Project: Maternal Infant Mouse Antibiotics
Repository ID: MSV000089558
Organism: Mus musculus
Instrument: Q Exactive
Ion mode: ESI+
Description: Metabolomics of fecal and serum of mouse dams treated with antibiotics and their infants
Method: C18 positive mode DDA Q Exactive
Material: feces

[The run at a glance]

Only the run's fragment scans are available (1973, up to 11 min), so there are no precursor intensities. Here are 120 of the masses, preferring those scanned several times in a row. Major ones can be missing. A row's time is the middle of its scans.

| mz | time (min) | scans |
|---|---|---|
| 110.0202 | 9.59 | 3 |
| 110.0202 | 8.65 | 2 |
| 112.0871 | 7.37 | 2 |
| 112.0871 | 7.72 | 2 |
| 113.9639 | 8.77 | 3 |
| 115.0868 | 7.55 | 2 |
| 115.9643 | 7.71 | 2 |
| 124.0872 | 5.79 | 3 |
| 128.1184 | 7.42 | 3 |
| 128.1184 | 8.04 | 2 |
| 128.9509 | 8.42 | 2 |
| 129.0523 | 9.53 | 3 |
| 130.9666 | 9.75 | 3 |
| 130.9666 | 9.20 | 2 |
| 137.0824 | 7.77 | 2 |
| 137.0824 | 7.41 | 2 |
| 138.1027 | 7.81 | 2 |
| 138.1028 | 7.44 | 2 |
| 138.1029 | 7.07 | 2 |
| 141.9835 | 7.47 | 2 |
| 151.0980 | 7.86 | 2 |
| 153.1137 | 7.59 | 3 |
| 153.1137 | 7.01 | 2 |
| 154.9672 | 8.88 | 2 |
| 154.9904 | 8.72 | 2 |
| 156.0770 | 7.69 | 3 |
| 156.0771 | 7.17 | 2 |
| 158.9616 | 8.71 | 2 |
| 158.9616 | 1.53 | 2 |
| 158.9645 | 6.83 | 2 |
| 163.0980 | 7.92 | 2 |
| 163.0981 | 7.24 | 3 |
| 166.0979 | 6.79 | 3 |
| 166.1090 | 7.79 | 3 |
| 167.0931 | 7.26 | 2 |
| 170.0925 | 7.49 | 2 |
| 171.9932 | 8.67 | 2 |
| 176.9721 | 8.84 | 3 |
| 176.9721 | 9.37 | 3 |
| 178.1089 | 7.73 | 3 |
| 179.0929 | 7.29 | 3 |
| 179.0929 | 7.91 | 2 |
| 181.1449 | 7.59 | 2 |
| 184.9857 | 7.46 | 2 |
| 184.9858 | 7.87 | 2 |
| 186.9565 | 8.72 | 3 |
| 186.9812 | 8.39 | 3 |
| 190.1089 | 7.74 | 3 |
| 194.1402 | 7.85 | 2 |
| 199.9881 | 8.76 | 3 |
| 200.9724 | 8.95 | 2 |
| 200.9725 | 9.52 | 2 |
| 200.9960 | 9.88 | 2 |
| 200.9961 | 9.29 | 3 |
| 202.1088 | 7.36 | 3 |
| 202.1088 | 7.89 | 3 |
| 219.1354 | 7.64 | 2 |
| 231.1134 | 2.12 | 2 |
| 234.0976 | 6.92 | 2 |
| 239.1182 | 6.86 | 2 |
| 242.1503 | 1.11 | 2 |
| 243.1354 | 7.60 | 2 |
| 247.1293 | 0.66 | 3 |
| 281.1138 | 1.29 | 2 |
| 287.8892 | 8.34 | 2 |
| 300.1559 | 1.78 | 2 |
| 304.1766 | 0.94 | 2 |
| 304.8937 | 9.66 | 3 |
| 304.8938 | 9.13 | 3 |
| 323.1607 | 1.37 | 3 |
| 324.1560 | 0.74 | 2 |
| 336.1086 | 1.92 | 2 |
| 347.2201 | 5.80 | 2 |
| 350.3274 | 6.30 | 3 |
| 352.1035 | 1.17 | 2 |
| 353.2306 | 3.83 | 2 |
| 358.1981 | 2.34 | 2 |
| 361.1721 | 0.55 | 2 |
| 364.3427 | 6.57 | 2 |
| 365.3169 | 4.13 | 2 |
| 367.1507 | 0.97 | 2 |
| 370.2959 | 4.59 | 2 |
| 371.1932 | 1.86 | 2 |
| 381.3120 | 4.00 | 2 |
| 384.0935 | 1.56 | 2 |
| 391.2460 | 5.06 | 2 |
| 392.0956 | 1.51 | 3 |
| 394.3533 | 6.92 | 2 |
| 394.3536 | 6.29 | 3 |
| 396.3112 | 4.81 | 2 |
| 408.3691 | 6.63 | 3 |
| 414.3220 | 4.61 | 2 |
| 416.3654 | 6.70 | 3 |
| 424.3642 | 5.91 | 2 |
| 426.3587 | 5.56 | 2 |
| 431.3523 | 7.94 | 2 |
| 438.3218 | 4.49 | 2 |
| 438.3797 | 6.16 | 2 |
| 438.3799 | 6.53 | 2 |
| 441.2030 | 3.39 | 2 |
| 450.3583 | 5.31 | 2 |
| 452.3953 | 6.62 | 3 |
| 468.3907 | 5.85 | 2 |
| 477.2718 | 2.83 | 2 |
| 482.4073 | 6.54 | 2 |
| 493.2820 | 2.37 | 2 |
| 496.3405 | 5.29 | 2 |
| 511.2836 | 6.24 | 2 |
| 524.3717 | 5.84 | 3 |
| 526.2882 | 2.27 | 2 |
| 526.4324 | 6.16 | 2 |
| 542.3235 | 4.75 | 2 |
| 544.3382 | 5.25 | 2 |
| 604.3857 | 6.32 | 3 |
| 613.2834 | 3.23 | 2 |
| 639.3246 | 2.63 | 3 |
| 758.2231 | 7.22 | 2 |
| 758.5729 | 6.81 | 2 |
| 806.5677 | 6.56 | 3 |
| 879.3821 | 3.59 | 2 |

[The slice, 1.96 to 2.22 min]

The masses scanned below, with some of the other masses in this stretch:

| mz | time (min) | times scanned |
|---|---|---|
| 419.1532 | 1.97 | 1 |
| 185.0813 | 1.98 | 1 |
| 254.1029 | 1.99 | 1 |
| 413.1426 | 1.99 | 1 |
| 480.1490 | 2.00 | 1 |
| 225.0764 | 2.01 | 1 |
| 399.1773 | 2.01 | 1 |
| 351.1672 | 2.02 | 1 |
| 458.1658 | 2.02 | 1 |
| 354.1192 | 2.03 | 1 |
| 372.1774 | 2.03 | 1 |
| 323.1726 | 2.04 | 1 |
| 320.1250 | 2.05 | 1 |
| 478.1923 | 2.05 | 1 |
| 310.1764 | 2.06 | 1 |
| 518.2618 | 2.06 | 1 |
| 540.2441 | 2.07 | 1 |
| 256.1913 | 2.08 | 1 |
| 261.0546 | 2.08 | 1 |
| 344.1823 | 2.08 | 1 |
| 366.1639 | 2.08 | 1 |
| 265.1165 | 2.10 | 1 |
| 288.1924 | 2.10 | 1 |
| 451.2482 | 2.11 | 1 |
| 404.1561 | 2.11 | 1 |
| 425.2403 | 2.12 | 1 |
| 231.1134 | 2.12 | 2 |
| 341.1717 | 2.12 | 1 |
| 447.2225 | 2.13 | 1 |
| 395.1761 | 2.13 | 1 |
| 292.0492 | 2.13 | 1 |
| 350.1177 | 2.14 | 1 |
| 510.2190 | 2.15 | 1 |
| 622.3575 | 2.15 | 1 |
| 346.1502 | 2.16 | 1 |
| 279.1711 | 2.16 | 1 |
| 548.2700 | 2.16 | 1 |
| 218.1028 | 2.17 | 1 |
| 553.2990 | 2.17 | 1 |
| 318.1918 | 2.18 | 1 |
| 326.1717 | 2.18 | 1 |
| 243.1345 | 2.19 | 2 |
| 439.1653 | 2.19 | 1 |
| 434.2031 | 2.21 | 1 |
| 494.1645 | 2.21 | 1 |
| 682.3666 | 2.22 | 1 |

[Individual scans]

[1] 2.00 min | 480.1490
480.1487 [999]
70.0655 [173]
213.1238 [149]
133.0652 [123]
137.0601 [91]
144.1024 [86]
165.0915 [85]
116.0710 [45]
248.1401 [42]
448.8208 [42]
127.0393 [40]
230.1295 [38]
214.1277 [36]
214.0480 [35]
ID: By mass alone: 165.0915 C10H13O2+, 144.1024 C7H14NO2+, 137.0601 C8H9O2+, 127.0393 C6H7O3+, 116.0710 C5H10NO2+, 70.0655 C4H8N+. Commonly read as 70.0655 (proline immonium), though other structures fit. Formula: undetermined. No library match.

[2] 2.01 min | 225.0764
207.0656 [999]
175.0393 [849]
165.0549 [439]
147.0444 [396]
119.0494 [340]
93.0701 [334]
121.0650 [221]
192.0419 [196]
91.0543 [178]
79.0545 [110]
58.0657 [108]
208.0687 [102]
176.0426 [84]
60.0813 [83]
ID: Likely Sinapic acid, COc1cc(C=CC(=O)O)cc(OC)c1O (C11H12O5, [M+H]+). Class: Cinnamic acids and derivatives.
Chance of each structure for C11H12O5 [M+H]+: 0.76 Sinapic acid, COc1cc(C=CC(=O)O)cc(OC)c1O; 0.04 3-(4-hydroxy-2,5-dimethoxyphenyl)prop-2-enoic acid, COc1cc(C=CC(=O)O)c(OC)cc1O; 0.03 3-(3,4-dihydroxy-5-methoxyphenyl)-2-methylprop-2-enoic acid, COc1cc(C=C(C)C(=O)O)cc(O)c1O; 0.17 other
Fragment ions: m/z 79.0545 C6H7+; m/z 91.0543 C7H7+ benzyl/tropylium; m/z 93.0701 C7H9+; m/z 119.0494 C8H7O+; m/z 121.0650 C8H9O+; m/z 147.0444 C9H7O2+ coumaroyl acylium; m/z 165.0549 C9H9O3+; m/z 175.0393 C10H7O3+; m/z 192.0419 C10H8O4+•; m/z 207.0656 C11H11O4+

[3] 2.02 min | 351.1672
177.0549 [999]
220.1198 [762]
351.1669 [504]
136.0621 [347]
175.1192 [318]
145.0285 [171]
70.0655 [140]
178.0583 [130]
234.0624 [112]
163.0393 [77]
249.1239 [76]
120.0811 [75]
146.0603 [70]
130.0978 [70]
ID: Likely formula C16H22N4O5 ([M+H]+, ion C16H23N4O5+).
Chance of each structure for C16H22N4O5 [M+H]+: 0.15 COc1cc(C=CC(=O)NC(CCCNC(=N)N)C(=O)O)ccc1O (in silico); 0.06 COC(=Cc1ccc(O)cc1)C(=O)NC(=N)NCCCC(N)C(=O)O; 0.03 COc1cc(C=CC(=O)O)ccc1OC(=O)C(N)CCCN=C(N)N; 0.76 other
Fragment ions: m/z 70.0655 C4H8N+; m/z 120.0811 C8H10N+; m/z 130.0978 C5H12N3O+; m/z 145.0285 C9H5O2+; m/z 146.0603 C9H8NO+; m/z 163.0393 C9H7O3+; m/z 175.1192 C6H15N4O2+; m/z 177.0549 C10H9O3+; m/z 249.1239 C13H17N2O3+; m/z 351.1669 C16H23N4O5+ precursor

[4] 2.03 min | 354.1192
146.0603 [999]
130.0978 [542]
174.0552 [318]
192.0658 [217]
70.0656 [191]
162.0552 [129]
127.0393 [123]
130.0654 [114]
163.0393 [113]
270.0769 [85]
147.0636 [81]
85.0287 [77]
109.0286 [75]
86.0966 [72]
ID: Likely formula C16H19NO8 ([M+H]+, ion C16H20NO8+).
Chance of each structure for C16H19NO8 [M+H]+: 0.14 2-oxindole-3-acetyl-glucose, O=C(CC1C(=O)Nc2ccccc21)OC1OC(CO)C(O)C(O)C1O; 0.12 O=C(CC1C(=O)Nc2ccccc21)OC1C(O)C(O)C(O)C(O)C1O (in silico); 0.74 other
Fragment ions: m/z 70.0656 C4H8N+; m/z 85.0287 C4H5O2+; m/z 86.0966 C5H12N+; m/z 109.0286 C6H5O2+; m/z 127.0393 C6H7O3+; m/z 130.0654 C9H8N+; m/z 146.0603 C9H8NO+; m/z 162.0552 C9H8NO2+; m/z 163.0393 C9H7O3+; m/z 174.0552 C10H8NO2+; m/z 192.0658 C10H10NO3+; m/z 270.0769 C15H12NO4+

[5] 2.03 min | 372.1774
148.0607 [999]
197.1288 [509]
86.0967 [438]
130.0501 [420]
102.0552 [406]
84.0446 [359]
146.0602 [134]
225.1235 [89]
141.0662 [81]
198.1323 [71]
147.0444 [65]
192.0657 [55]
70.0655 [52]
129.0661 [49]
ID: Likely formula C16H25N3O7 ([M+H]+, ion C16H26N3O7+). Class: Polypeptides.
Chance of each structure: 0.15 CC(C)CC(NC(=O)C1CCC(=O)N1)C(=O)NC(CCC(=O)O)C(=O)O as [M+H]+ (in silico); 0.10 Glu-Leu-Glu, CC(C)CC(NC(=O)C(N)CCC(=O)O)C(=O)NC(CCC(=O)O)C(=O)O as [M+H-H2O]+; 0.75 other
Fragment ions: m/z 70.0655 C4H8N+; m/z 84.0446 C4H6NO+; m/z 86.0967 C5H12N+; m/z 102.0552 C4H8NO2+; m/z 129.0661 C5H9N2O2+; m/z 130.0501 C5H8NO3+; m/z 141.0662 C6H9N2O2+; m/z 146.0602 C9H8NO+; m/z 147.0444 C9H7O2+; m/z 148.0607 C5H10NO4+; m/z 192.0657 C10H10NO3+; m/z 197.1288 C10H17N2O2+; m/z 225.1235 C11H17N2O3+

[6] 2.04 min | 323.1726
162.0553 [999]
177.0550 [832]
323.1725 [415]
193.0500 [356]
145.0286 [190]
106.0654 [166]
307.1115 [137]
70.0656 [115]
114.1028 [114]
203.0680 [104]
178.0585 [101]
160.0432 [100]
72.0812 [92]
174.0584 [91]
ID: Best ion formula, uncertain: C15H23N4O4+.
Fragment ions: m/z 70.0656 C4H8N+; m/z 72.0812 C4H10N+; m/z 106.0654 C7H8N+; m/z 114.1028 C5H12N3+; m/z 145.0286 C9H5O2+; m/z 162.0553 C9H8NO2+; m/z 177.0550 C10H9O3+; m/z 193.0500 C10H9O4+; m/z 323.1725 C15H23N4O4+ precursor

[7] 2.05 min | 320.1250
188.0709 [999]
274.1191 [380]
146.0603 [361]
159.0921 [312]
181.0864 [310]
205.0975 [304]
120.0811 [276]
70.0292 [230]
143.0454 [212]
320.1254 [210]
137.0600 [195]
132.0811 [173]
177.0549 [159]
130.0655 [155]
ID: [M+H]+ of C15H17N3O5; a weak lead is NC(CC(=O)NC(Cc1c[nH]c2ccccc12)C(=O)O)C(=O)O or something close to it. Class: Carboxylic acids and derivatives.
Chance of each structure for C15H17N3O5 [M+H]+: 0.40 NC(CC(=O)NC(Cc1c[nH]c2ccccc12)C(=O)O)C(=O)O; 0.21 aspartyltryptophan, NC(CC(=O)O)C(=O)NC(Cc1c[nH]c2ccccc12)C(=O)O; 0.39 other
Fragment ions: m/z 70.0292 C3H4NO+; m/z 120.0811 C8H10N+; m/z 130.0655 C9H8N+; m/z 132.0811 C9H10N+; m/z 137.0600 C8H9O2+; m/z 143.0454 C5H7N2O3+; m/z 146.0603 C9H8NO+; m/z 159.0921 C10H11N2+; m/z 177.0549 C10H9O3+; m/z 181.0864 C10H13O3+; m/z 188.0709 C11H10NO2+; m/z 205.0975 C11H13N2O2+; m/z 274.1191 C14H16N3O3+; m/z 320.1254 C15H18N3O5+ precursor

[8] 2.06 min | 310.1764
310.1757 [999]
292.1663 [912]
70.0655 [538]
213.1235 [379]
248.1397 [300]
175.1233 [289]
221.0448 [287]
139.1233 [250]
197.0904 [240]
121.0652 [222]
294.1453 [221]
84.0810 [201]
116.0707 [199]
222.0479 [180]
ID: Best ion formula, uncertain: C15H24N3O4+.
Fragment ions: m/z 70.0655 C4H8N+; m/z 84.0810 C5H10N+; m/z 116.0707 C5H10NO2+; m/z 121.0652 C8H9O+; m/z 139.1233 C8H15N2+; m/z 175.1233 C11H15N2+; m/z 213.1235 C10H17N2O3+; m/z 248.1397 C13H18N3O2+; m/z 292.1663 C15H22N3O3+; m/z 294.1453 C14H20N3O4+; m/z 310.1757 C15H24N3O4+ precursor

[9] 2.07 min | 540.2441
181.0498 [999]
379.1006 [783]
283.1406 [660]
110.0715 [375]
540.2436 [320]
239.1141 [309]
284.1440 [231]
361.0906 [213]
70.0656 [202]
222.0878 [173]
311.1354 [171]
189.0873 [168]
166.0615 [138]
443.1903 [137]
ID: Likely formula C25H35N5O7 ([M+Na]+, ion C25H35N5NaO7+). A better scan would help confirm this.
Chance of each structure for C25H35N5O7 [M+Na]+: 0.14 O=C1CCC(C(=O)N2CCCC2C(=O)N2CCCC2C(=O)N2CCCC2C(=O)N2CCCC2C(=O)O)N1 (in silico); 0.86 other
Fragment ions: m/z 70.0656 C4H8N+; m/z 110.0715 C5H8N3+; m/z 166.0615 C7H8N3O2+; m/z 189.0873 C7H13N2O4+; m/z 222.0878 C10H12N3O3+; m/z 239.1141 C10H15N4O3+; m/z 283.1406 C12H19N4O4+; m/z 311.1354 C13H19N4O5+; m/z 361.0906 C16H15N3O7+•; m/z 443.1903 C20H28N4NaO6+; m/z 540.2436 C25H35N5NaO7+ precursor

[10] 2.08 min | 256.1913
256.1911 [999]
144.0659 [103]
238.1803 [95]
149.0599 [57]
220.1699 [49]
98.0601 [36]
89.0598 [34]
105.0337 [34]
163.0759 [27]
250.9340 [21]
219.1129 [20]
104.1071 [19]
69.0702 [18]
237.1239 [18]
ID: Best ion formula, uncertain: C14H26NO3+.
Fragment ions: m/z 69.0702 C5H9+; m/z 98.0601 C5H8NO+; m/z 104.1071 C5H14NO+; m/z 105.0337 C7H5O+; m/z 144.0659 C6H10NO3+; m/z 220.1699 C14H22NO+; m/z 238.1803 C14H24NO2+; m/z 256.1911 C14H26NO3+ precursor

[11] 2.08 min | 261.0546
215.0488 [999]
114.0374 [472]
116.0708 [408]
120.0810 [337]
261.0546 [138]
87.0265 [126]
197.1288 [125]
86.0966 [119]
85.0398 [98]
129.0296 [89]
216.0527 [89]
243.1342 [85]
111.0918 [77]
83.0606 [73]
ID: Likely formula C9H12N2O5S ([M+H]+, ion C9H13N2O5S+).
Chance of each structure for C9H12N2O5S [M+H]+: 0.34 CC1(C)SC2C(C(=O)O)NC(=O)N2C1C(=O)O; 0.66 other
Fragment ions: m/z 83.0606 C4H7N2+; m/z 85.0398 C3H5N2O+; m/z 87.0265 C4H7S+; m/z 111.0918 C6H11N2+; m/z 114.0374 C5H8NS+; m/z 116.0708 C5H10NO2+; m/z 120.0810 C8H10N+; m/z 129.0296 C4H5N2O3+; m/z 215.0488 C8H11N2O3S+; m/z 261.0546 C9H13N2O5S+ precursor

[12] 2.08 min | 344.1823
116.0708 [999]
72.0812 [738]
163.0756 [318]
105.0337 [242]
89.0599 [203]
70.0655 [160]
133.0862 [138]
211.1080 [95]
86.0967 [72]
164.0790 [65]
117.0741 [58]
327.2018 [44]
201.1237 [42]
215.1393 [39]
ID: Likely formula C15H25N3O6 ([M+H]+, ion C15H26N3O6+). Class: Carboxylic acids and derivatives.
Fragment ions: m/z 70.0655 C4H8N+; m/z 72.0812 C4H10N+; m/z 86.0967 C5H12N+; m/z 89.0599 C4H9O2+; m/z 105.0337 C7H5O+; m/z 116.0708 C5H10NO2+; m/z 133.0862 C6H13O3+; m/z 163.0756 C10H11O2+; m/z 201.1237 C9H17N2O3+; m/z 211.1080 C10H15N2O3+

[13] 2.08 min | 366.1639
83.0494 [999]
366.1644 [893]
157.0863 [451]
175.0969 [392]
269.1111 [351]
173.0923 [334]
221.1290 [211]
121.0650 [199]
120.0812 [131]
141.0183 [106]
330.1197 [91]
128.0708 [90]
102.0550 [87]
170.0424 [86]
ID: Appears at about the same time as scan 12, and together they fit one molecule, C15H25N3O6, as [M+H]+ there and [M+Na]+ here. That would make the ion C15H25N3NaO6+.
Fragment ions: m/z 83.0494 C5H7O+; m/z 102.0550 C4H8NO2+; m/z 120.0812 C8H10N+; m/z 121.0650 C8H9O+; m/z 128.0708 C6H10NO2+; m/z 141.0183 C6H5O4+; m/z 157.0863 C8H13O3+; m/z 170.0424 C5H9NNaO4+; m/z 173.0923 C7H13N2O3+; m/z 175.0969 C8H15O4+; m/z 221.1290 C12H17N2O2+; m/z 269.1111 C10H18N2NaO5+; m/z 366.1644 C15H25N3NaO6+ precursor

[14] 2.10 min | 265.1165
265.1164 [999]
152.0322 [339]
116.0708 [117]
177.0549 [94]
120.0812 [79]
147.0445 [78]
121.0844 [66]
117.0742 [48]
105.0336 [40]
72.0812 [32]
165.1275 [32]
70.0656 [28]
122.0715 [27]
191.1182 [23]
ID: Likely formula C11H18N2O4 ([M+Na]+, ion C11H18N2NaO4+). Class: Carboxylic acids and derivatives. Another ion of the same compound would help confirm this.
Fragment ions: m/z 70.0656 C4H8N+; m/z 72.0812 C4H10N+; m/z 105.0336 C7H5O+; m/z 116.0708 C5H10NO2+; m/z 120.0812 C8H10N+; m/z 147.0445 C9H7O2+; m/z 152.0322 C5H7NNaO3+; m/z 177.0549 C10H9O3+; m/z 191.1182 C11H15N2O+; m/z 265.1164 C11H18N2NaO4+ precursor

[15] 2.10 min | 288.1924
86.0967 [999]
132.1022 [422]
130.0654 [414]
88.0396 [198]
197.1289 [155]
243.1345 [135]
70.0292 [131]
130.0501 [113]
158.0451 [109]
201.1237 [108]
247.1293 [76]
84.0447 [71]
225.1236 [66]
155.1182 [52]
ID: Likely formula C13H25N3O4 ([M+H]+, ion C13H26N3O4+). A better scan would help confirm this.
Fragment ions: m/z 70.0292 C3H4NO+; m/z 84.0447 C4H6NO+; m/z 86.0967 C5H12N+; m/z 88.0396 C3H6NO2+; m/z 130.0501 C5H8NO3+; m/z 130.0654 C9H8N+; m/z 132.1022 C6H14NO2+; m/z 155.1182 C8H15N2O+; m/z 158.0451 C6H8NO4+; m/z 197.1289 C10H17N2O2+; m/z 201.1237 C9H17N2O3+; m/z 225.1236 C11H17N2O3+; m/z 243.1345 C11H19N2O4+

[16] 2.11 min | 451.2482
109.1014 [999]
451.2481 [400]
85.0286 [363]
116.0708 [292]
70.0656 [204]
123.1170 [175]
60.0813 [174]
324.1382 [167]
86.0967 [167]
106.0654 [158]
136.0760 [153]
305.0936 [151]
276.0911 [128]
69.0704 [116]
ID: By mass alone: 136.0760 C8H10NO+, 123.1170 C9H15+, 116.0708 C5H10NO2+, 109.1014 C8H13+, 106.0654 C7H8N+, 86.0967 C5H12N+, 85.0286 C4H5O2+, 70.0656 C4H8N+, 69.0704 C5H9+, 60.0813 C3H10N+. Commonly read as 136.0760 (tyrosine immonium), 86.0967 (leucine or isoleucine immonium), 85.0286 (the acylcarnitine marker), though other structures fit. Formula: undetermined. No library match.

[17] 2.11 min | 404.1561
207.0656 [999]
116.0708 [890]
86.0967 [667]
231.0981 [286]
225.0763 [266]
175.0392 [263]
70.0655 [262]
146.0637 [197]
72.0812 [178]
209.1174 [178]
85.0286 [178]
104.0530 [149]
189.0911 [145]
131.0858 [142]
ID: Ion formula C17H26NO10+; adduct and structure open.
Fragment ions: m/z 85.0286 C4H5O2+; m/z 131.0858 C10H11+; m/z 175.0392 C10H7O3+; m/z 189.0911 C12H13O2+; m/z 207.0656 C11H11O4+; m/z 209.1174 C12H17O3+; m/z 225.0763 C11H13O5+

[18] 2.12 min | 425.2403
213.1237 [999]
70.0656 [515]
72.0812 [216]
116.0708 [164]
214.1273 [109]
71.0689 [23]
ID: Ion formula C20H33N4O6+; adduct and structure open. Class: Polypeptides.
Fragment ions: m/z 70.0656 C4H8N+; m/z 72.0812 C4H10N+; m/z 116.0708 C5H10NO2+; m/z 213.1237 C10H17N2O3+

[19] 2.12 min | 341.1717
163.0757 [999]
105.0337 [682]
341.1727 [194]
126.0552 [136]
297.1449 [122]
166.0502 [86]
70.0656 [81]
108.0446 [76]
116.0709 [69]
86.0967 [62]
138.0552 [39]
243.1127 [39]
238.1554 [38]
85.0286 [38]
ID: Best ion formula, uncertain: C16H25N2O6+.
Fragment ions: m/z 70.0656 C4H8N+; m/z 86.0967 C5H12N+; m/z 105.0337 C7H5O+; m/z 108.0446 C6H6NO+; m/z 116.0709 C5H10NO2+; m/z 126.0552 C6H8NO2+; m/z 163.0757 C10H11O2+; m/z 166.0502 C8H8NO3+; m/z 297.1449 C14H21N2O5+; m/z 341.1727 C16H25N2O6+ precursor

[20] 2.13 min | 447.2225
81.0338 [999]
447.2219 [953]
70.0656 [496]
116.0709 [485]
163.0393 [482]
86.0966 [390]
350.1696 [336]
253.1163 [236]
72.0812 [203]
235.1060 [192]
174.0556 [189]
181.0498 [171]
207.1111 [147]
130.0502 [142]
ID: Likely formula C20H32N4O6 ([M+Na]+, ion C20H32N4NaO6+). Class: Polypeptides. Another ion of the same compound would help confirm this.
Fragment ions: m/z 70.0656 C4H8N+; m/z 72.0812 C4H10N+; m/z 81.0338 C5H5O+; m/z 86.0966 C5H12N+; m/z 116.0709 C5H10NO2+; m/z 130.0502 C5H8NO3+; m/z 163.0393 C9H7O3+; m/z 174.0556 C10H8NO2+; m/z 207.1111 C9H16N2NaO2+; m/z 235.1060 C10H16N2NaO3+; m/z 253.1163 C10H18N2NaO4+; m/z 350.1696 C15H25N3NaO5+; m/z 447.2219 C20H32N4NaO6+ precursor

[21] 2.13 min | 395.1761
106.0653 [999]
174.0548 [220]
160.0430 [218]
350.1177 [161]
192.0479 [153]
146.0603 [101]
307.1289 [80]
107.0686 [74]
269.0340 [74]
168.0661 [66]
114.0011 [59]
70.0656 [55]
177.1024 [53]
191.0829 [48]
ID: Likely formula C18H26N4O4S ([M+H]+, ion C18H27N4O4S+).
Chance of each structure for C18H26N4O4S [M+H]+: 0.17 CCNC(=O)C(NC(=O)C(N)c1ccccc1)C1NC(C(=O)O)C(C)(C)S1 (in silico); 0.83 other
Fragment ions: m/z 70.0656 C4H8N+; m/z 106.0653 C7H8N+; m/z 114.0011 C4H4NOS+; m/z 146.0603 C9H8NO+; m/z 160.0430 C6H10NO2S+; m/z 168.0661 C8H10NO3+; m/z 174.0548 C10H8NO2+; m/z 177.1024 C10H13N2O+; m/z 191.0829 C10H11N2O2+; m/z 192.0479 C10H10NOS+; m/z 269.0340 C9H9N4O4S+; m/z 350.1177 C16H20N3O4S+

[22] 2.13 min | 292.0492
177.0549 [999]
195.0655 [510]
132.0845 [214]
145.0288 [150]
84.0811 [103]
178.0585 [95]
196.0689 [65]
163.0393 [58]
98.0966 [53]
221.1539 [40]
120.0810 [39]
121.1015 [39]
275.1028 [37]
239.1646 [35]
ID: Best ion formula, uncertain: C10H14NO7S+. Some main peaks are unassigned, so the spectrum may be mixed.

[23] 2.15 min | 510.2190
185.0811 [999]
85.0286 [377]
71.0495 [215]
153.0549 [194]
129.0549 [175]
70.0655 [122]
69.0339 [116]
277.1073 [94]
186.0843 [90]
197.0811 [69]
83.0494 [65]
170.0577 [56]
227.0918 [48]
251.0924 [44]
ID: Ion formula C21H36NO13+; adduct and structure open.
Fragment ions: m/z 69.0339 C4H5O+; m/z 71.0495 C4H7O+; m/z 83.0494 C5H7O+; m/z 85.0286 C4H5O2+; m/z 129.0549 C6H9O3+; m/z 153.0549 C8H9O3+; m/z 185.0811 C9H13O4+; m/z 197.0811 C10H13O4+; m/z 227.0918 C11H15O5+; m/z 251.0924 C13H15O5+; m/z 277.1073 C15H17O5+

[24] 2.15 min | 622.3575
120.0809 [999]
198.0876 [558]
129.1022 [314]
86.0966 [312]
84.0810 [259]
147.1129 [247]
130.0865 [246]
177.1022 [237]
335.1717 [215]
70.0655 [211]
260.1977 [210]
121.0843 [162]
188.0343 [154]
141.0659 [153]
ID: Likely formula C29H47N7O8 ([M+H]+, ion C29H48N7O8+). Class: Polypeptides.
Chance of each structure for C29H47N7O8 [M+H]+: 0.11 CC(C)CC(NC(=O)C(Cc1ccccc1)NC(=O)CNC(=O)C(CO)NC(=O)C(C)N)C(=O)NC(CCCCN)C(=O)O (in silico); 0.89 other
Fragment ions: m/z 70.0655 C4H8N+; m/z 84.0810 C5H10N+; m/z 86.0966 C5H12N+; m/z 120.0809 C8H10N+; m/z 129.1022 C6H13N2O+; m/z 130.0865 C6H12NO2+; m/z 141.0659 C6H9N2O2+; m/z 147.1129 C6H15N2O2+; m/z 177.1022 C10H13N2O+; m/z 188.0343 C10H6NO3+; m/z 198.0876 C8H12N3O3+; m/z 260.1977 C12H26N3O3+

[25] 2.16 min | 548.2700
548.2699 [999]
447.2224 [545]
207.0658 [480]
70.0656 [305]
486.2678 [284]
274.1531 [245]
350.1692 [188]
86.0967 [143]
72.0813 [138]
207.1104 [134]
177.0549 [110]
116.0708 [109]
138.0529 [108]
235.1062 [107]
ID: By mass alone: 116.0708 C5H10NO2+, 86.0967 C5H12N+, 72.0813 C4H10N+, 70.0656 C4H8N+. Commonly read as 86.0967 (leucine or isoleucine immonium), 70.0656 (proline immonium), though other structures fit. Formula: undetermined. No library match.

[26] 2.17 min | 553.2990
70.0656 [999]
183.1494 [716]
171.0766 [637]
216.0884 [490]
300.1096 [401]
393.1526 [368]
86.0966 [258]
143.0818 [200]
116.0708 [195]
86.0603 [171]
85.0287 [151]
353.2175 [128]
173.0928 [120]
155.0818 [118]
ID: Best ion formula, uncertain: C25H41N6O8+.
Fragment ions: m/z 70.0656 C4H8N+; m/z 85.0287 C4H5O2+; m/z 86.0603 C4H8NO+; m/z 86.0966 C5H12N+; m/z 116.0708 C5H10NO2+; m/z 143.0818 C6H11N2O2+; m/z 155.0818 C7H11N2O2+; m/z 171.0766 C7H11N2O3+; m/z 173.0928 C7H13N2O3+; m/z 183.1494 C10H19N2O+; m/z 216.0884 C10H10N5O+; m/z 300.1096 C14H14N5O3+; m/z 353.2175 C16H33O8+; m/z 393.1526 C16H21N6O6+

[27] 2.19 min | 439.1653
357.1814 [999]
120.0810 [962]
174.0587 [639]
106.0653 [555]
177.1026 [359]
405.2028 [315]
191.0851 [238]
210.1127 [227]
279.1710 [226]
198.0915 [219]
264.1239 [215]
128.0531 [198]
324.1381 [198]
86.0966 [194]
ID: Likely formula C19H26N4O6S ([M+H]+, ion C19H27N4O6S+). Class: Carboxylic acids and derivatives. A better scan would help confirm this.
Fragment ions: m/z 86.0966 C5H12N+; m/z 106.0653 C7H8N+; m/z 120.0810 C8H10N+; m/z 128.0531 C6H10NS+; m/z 174.0587 C7H12NO2S+; m/z 177.1026 C10H13N2O+; m/z 210.1127 C11H16NO3+; m/z 264.1239 C14H18NO4+; m/z 279.1710 C15H23N2O3+; m/z 324.1381 C15H22N3O3S+

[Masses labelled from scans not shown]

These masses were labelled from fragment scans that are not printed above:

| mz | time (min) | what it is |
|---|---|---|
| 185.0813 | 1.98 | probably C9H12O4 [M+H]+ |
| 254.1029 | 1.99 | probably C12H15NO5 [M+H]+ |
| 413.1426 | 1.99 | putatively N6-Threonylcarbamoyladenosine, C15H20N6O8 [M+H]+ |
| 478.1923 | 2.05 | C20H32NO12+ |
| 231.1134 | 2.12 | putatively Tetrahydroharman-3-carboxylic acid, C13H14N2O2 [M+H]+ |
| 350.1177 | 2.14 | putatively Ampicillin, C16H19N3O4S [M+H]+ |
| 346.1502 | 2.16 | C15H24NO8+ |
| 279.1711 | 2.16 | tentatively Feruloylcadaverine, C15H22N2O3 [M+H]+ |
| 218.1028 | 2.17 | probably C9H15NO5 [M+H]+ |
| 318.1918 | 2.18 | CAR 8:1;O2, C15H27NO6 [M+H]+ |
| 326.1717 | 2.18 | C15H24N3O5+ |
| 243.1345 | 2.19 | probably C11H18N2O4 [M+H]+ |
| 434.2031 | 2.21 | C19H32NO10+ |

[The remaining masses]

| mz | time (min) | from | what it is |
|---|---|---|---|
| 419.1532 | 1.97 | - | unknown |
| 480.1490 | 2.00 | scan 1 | unknown |
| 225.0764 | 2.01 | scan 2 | likely Sinapic acid, C11H12O5 [M+H]+ |
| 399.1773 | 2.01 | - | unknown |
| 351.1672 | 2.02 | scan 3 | probably C16H22N4O5 [M+H]+ |
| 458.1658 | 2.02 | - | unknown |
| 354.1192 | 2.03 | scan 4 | probably C16H19NO8 [M+H]+ |
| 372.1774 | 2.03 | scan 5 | probably C16H25N3O7 [M+H]+ |
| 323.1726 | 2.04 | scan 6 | tentatively C15H23N4O4+ |
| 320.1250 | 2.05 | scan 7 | tentatively NC(CC(=O)NC(Cc1c[nH]c2ccccc12)C(=O)O)C(=O)O or an isomer, C15H17N3O5 [M+H]+ |
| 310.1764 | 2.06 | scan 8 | tentatively C15H24N3O4+ |
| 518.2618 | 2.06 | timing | probably [M+H]+ of the molecule that gives 540.2441 (C25H35N5O7) |
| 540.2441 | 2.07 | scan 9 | probably C25H35N5O7 [M+Na]+ |
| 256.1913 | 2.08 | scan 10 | tentatively C14H26NO3+ |
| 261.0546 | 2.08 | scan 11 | probably C9H12N2O5S [M+H]+ |
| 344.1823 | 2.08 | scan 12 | probably C15H25N3O6 [M+H]+ |
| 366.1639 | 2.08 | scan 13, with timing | probably [M+Na]+ of the molecule that gives 344.1823 (C15H25N3O6) |
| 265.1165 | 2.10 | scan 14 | probably C11H18N2O4 [M+Na]+ |
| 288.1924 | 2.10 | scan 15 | probably C13H25N3O4 [M+H]+ |
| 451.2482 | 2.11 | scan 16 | unknown |
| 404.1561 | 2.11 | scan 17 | C17H26NO10+ |
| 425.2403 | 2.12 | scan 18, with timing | probably [M+H]+ of the molecule that gives 447.2225 (C20H32N4O6) |
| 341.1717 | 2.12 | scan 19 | tentatively C16H25N2O6+ |
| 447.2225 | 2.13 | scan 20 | probably C20H32N4O6 [M+Na]+ |
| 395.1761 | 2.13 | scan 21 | probably C18H26N4O4S [M+H]+ |
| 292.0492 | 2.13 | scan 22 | tentatively C10H14NO7S+ (the spectrum may be mixed) |
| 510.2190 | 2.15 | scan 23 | C21H36NO13+ |
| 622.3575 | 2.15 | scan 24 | probably C29H47N7O8 [M+H]+ |
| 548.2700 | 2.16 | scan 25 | unknown |
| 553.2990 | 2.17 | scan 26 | tentatively C25H41N6O8+ |
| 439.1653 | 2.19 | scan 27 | probably C19H26N4O6S [M+H]+ |
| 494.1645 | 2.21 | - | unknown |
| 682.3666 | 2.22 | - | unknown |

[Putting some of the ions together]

- At 2.07 min, 2 masses probably come from one molecule, C25H35N5O7: 540.2441 [M+Na]+ and 518.2618 [M+H]+.
- At 2.08 min, 2 masses probably come from one molecule, C15H25N3O6: 344.1823 [M+H]+ and 366.1639 [M+Na]+.
- At 2.13 min, 2 masses probably come from one molecule, C20H32N4O6: 447.2225 [M+Na]+ and 425.2403 [M+H]+.